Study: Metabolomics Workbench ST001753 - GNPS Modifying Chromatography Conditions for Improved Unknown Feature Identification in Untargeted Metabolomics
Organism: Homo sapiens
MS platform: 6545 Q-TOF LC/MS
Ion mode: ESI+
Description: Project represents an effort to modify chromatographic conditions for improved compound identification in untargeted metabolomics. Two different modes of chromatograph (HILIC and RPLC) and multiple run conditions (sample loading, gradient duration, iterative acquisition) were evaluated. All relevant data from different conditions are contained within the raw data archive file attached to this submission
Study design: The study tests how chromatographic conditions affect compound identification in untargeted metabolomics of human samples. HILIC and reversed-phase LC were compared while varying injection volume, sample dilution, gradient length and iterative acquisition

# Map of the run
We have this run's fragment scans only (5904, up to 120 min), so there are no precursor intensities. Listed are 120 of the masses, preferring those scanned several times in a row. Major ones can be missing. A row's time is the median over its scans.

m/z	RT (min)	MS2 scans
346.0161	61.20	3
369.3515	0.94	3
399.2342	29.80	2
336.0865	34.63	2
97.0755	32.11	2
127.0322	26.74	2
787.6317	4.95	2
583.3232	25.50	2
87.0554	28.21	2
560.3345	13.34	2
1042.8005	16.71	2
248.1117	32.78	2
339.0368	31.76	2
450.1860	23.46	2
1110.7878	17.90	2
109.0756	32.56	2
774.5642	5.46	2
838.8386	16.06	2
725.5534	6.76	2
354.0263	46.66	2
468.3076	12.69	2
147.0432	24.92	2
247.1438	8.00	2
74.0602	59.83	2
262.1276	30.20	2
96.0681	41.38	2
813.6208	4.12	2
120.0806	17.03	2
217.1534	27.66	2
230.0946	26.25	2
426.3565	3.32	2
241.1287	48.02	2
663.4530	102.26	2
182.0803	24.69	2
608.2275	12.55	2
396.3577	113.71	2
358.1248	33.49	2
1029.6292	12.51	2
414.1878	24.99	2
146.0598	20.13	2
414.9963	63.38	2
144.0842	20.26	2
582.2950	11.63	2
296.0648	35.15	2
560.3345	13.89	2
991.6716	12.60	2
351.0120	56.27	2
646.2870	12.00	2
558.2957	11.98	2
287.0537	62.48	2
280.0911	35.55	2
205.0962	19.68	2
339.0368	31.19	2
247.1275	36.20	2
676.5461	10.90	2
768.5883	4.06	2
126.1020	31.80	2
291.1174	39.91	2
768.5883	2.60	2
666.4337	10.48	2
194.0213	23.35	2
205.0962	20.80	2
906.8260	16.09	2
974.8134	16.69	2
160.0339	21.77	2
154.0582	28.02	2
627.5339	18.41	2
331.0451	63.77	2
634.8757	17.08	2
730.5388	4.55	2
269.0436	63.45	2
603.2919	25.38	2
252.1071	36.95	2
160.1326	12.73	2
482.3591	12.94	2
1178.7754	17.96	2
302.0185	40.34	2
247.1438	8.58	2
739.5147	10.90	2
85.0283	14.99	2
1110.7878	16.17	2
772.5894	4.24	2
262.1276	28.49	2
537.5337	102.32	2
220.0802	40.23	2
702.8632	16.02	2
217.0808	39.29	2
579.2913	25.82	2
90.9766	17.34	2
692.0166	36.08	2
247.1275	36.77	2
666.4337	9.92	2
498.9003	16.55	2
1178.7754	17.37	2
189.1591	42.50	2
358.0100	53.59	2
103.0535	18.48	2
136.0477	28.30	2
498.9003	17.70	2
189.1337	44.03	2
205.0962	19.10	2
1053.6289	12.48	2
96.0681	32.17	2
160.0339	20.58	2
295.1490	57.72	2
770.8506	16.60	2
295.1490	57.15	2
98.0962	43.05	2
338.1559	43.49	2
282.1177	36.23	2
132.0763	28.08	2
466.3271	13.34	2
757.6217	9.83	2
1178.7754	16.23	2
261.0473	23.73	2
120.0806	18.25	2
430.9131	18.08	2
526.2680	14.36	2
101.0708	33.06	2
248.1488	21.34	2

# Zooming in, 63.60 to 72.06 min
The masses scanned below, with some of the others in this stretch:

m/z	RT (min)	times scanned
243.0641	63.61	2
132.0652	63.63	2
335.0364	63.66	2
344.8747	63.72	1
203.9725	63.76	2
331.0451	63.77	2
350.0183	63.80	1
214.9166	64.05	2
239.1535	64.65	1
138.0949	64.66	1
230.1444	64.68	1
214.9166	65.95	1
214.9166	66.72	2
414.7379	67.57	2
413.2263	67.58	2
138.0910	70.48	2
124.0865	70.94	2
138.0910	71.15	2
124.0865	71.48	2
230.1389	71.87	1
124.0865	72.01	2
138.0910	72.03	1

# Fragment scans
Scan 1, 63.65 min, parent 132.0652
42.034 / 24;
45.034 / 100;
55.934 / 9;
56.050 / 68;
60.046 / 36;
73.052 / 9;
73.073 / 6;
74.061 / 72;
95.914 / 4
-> Ion C5H10NO3+, likely [M+H]+ of C5H9NO3; structure open.
Possible structures for C5H9NO3 [M+H]+ (probability):
  3-(2-hydroxyethyl)-1,3-oxazolidin-5-one, O=C1CN(CCO)CO1 (0.06)
  2-(1,3-oxazolidin-3-yl)acetic acid, O=C(O)CN1CCOC1 (0.06)
  none of these (0.88)
Peak formulas, by exact mass:
  42.034: C2H4N+ (loss of C3H6O3)
  45.034: C2H5O+ (loss of C3H5NO2)
  56.050: C3H6N+ (loss of C2H4O3)
  60.046: C2H6NO+ (loss of C3H4O2)
  74.061: C3H8NO+ (loss of C2H2O2)

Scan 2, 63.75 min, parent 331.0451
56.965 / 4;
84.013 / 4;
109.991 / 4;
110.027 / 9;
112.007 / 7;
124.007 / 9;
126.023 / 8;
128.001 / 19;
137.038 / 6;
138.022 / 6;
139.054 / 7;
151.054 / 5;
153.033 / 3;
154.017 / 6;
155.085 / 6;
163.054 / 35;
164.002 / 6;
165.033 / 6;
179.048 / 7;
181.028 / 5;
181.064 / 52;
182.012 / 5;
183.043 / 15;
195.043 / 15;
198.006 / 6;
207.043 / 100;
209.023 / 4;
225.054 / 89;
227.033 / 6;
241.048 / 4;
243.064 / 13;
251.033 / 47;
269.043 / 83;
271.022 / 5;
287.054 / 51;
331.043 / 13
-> Reads as calcium adduct ion (CaC10H15N2O8+).

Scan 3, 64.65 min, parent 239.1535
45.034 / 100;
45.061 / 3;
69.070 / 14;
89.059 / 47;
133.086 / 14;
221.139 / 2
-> Small ions: 69.070 C5H9+, 45.034 C2H5O+. No confident formula. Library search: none.

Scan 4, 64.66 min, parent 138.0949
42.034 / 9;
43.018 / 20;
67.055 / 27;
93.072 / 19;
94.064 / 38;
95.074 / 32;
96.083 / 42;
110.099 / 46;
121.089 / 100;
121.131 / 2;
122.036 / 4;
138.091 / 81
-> No confident formula. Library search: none.

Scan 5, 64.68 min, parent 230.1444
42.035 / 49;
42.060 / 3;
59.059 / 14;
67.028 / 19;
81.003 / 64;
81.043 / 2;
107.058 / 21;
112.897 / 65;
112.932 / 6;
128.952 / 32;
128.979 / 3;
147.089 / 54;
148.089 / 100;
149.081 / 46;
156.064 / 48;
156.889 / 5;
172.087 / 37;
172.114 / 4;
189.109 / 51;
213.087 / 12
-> Small ions: 67.028 C3H3N2+, 42.035 C2H4N+. No confident formula. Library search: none.

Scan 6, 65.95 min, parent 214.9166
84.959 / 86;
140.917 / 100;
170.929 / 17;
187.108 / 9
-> Reads as inorganic or metal-containing ion.

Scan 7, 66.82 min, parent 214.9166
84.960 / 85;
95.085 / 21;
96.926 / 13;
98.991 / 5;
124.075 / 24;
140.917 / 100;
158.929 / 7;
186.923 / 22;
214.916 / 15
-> Reads as inorganic or metal-containing ion.

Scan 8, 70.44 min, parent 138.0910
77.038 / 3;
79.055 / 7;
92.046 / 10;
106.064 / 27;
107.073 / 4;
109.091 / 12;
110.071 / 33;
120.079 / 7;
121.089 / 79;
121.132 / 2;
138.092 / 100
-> Composition C8H12NO+; not identified further. Likely class: Pyridines and derivatives.
Possible structures (probability):
  1-hydroxy-3,4,5-trimethylpyridin-1-ium, Cc1c[n+](O)cc(C)c1C as [M]+ (0.22)
  2,3,6-trimethyl-1-oxidopyridin-1-ium, Cc1ccc(C)[n+]([O-])c1C as [M+H]+ (0.09)
  2,3,5-trimethyl-1-oxidopyridin-1-ium, Cc1cc(C)c(C)[n+]([O-])c1 as [M+H]+ (0.07)
  2,4,6-Trimethylpyridine 1-oxide, Cc1cc(C)[n+]([O-])c(C)c1 as [M+H]+ (0.06)
  2,3,4-trimethyl-1-oxidopyridin-1-ium, Cc1cc[n+]([O-])c(C)c1C as [M+H]+ (0.06)
  none of these (0.50)
Peak formulas, by exact mass:
  79.055: C6H7+ (loss of C2H5NO)
  106.064: C7H8N+ (loss of CH4O)
  138.092: precursor

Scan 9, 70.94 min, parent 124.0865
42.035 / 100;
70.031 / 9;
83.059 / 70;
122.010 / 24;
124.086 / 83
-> Composition C6H10N3+; not identified further. Likely class: Organonitrogen compounds.
Peak formulas, by exact mass:
  42.035: C2H4N+ (loss of C4H6N2)
  83.059: C4H7N2+ (loss of C2H3N)
  124.086: precursor

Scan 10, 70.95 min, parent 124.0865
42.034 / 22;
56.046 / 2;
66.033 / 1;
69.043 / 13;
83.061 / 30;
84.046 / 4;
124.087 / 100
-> Composition C6H10N3+; not identified further.
Peak formulas, by exact mass:
  42.034: C2H4N+ (loss of C4H6N2)
  66.033: C4H4N+ (loss of C2H6N2)
  83.061: C4H7N2+ (loss of C2H3N)
  124.087: precursor

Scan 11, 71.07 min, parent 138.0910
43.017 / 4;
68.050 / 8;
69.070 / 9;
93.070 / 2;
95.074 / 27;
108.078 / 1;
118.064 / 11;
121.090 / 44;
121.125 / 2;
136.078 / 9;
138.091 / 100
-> Composition C8H12NO+; not identified further.
Possible structures for C8H12NO [M]+ (probability):
  1-hydroxy-3,4,5-trimethylpyridin-1-ium, Cc1c[n+](O)cc(C)c1C (0.21)
  1-hydroxy-2,3,4-trimethylpyridin-1-ium, Cc1cc[n+](O)c(C)c1C (0.07)
  1-hydroxy-2,3,6-trimethylpyridin-1-ium, Cc1ccc(C)[n+](O)c1C (0.05)
  1-hydroxy-2,4,6-trimethylpyridin-1-ium, Cc1cc(C)[n+](O)c(C)c1 (0.03)
  none of these (0.64)
Peak formulas, by exact mass:
  43.017: C2H3O+ (loss of C6H9N)
  68.050: C4H6N+ (loss of C4H6O)
  69.070: C5H9+ (loss of C3H3NO)
  93.070: C7H9+ (loss of CH3NO)
  138.091: precursor

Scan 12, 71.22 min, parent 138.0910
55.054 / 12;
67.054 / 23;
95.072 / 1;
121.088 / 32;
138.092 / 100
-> Ion C8H12NO+, likely [M+H]+ of C8H11NO; structure open.
Possible structures (probability):
  3-ethyl-1-hydroxy-4-methylpyridin-1-ium, CCc1c[n+](O)ccc1C as [M]+ (0.12)
  1-hydroxy-2,3,4-trimethylpyridin-1-ium, Cc1cc[n+](O)c(C)c1C as [M]+ (0.07)
  1-nitrosocycloocta-1,5-diene, O=NC1=CCCC=CCC1 as [M+H]+ (0.05)
  none of these (0.76)
Peak formulas, by exact mass:
  55.054: C4H7+ (loss of C4H5NO)
  67.054: C5H7+ (loss of C3H5NO)
  138.092: precursor

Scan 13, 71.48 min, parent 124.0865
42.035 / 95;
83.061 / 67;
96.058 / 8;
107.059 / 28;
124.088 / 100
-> Composition C6H10N3+; not identified further.
Peak formulas, by exact mass:
  42.035: C2H4N+ (loss of C4H6N2)
  83.061: C4H7N2+ (loss of C2H3N)
  124.088: precursor

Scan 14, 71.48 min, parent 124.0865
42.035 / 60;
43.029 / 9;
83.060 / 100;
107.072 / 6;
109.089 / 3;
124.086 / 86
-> Composition C6H10N3+; not identified further.
Peak formulas, by exact mass:
  42.035: C2H4N+ (loss of C4H6N2)
  83.060: C4H7N2+ (loss of C2H3N)
  124.086: precursor

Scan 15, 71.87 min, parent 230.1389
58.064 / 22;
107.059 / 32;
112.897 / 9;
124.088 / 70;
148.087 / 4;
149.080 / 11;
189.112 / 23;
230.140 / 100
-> Composition C12H16N5+; not identified further. Likely class: Diazines.
Peak formulas, by exact mass:
  58.064: C3H8N+
  107.059: C6H7N2+
  124.088: C6H10N3+
  148.087: C8H10N3+ (loss of C4H6N2)
  230.140: precursor

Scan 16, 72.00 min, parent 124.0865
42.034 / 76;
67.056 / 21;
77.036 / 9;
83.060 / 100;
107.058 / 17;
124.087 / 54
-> Composition C6H10N3+; not identified further. Likely class: Organonitrogen compounds.
Peak formulas, by exact mass:
  42.034: C2H4N+ (loss of C4H6N2)
  83.060: C4H7N2+ (loss of C2H3N)
  124.087: precursor

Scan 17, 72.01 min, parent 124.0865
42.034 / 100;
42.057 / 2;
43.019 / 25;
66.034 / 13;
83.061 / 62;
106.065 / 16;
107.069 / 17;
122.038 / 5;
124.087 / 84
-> Composition C6H10N3+; not identified further.
Peak formulas, by exact mass:
  42.034: C2H4N+ (loss of C4H6N2)
  66.034: C4H4N+ (loss of C2H6N2)
  83.061: C4H7N2+ (loss of C2H3N)
  124.087: precursor

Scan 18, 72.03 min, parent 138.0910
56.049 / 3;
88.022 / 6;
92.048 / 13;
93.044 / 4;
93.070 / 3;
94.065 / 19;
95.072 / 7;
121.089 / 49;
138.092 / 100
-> Composition C8H12NO+; not identified further.
Possible structures for C8H12NO [M]+ (probability):
  1-hydroxy-3,4,5-trimethylpyridin-1-ium, Cc1c[n+](O)cc(C)c1C (0.16)
  1-hydroxy-2,3,6-trimethylpyridin-1-ium, Cc1ccc(C)[n+](O)c1C (0.14)
  1-hydroxy-2,4,6-trimethylpyridin-1-ium, Cc1cc(C)[n+](O)c(C)c1 (0.09)
  1-hydroxy-2,3,4-trimethylpyridin-1-ium, Cc1cc[n+](O)c(C)c1C (0.09)
  none of these (0.52)
Peak formulas, by exact mass:
  56.049: C3H6N+ (loss of C5H6O)
  92.048: C6H6N+ (loss of C2H6O)
  93.070: C7H9+ (loss of CH3NO)
  94.065: C6H8N+ (loss of C2H4O)
  138.092: precursor

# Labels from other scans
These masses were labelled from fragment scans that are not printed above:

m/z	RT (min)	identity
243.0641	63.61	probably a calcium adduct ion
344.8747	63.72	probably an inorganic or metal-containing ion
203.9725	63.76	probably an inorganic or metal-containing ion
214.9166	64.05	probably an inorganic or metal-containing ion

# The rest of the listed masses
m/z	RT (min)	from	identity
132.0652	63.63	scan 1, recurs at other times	probably C5H9NO3 [M+H]+ (perhaps background, or a peak's tail)
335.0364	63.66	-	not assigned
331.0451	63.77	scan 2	probably a calcium adduct ion
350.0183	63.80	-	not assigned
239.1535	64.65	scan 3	not assigned
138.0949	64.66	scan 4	not assigned
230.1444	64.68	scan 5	not assigned
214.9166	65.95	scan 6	probably an inorganic or metal-containing ion
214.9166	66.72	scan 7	probably an inorganic or metal-containing ion
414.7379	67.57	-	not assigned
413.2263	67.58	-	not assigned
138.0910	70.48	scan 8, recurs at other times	C8H12NO+ (perhaps background, or a peak's tail)
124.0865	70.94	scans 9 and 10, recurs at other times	C6H10N3+ (perhaps background, or a peak's tail)
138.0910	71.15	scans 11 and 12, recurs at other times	probably C8H11NO [M+H]+ (perhaps background, or a peak's tail)
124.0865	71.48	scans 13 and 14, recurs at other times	C6H10N3+ (perhaps background, or a peak's tail)
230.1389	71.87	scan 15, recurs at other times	C12H16N5+ (perhaps background, or a peak's tail)
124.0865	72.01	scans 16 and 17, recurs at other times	C6H10N3+ (perhaps background, or a peak's tail)
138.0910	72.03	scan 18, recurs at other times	C8H12NO+ (perhaps background, or a peak's tail)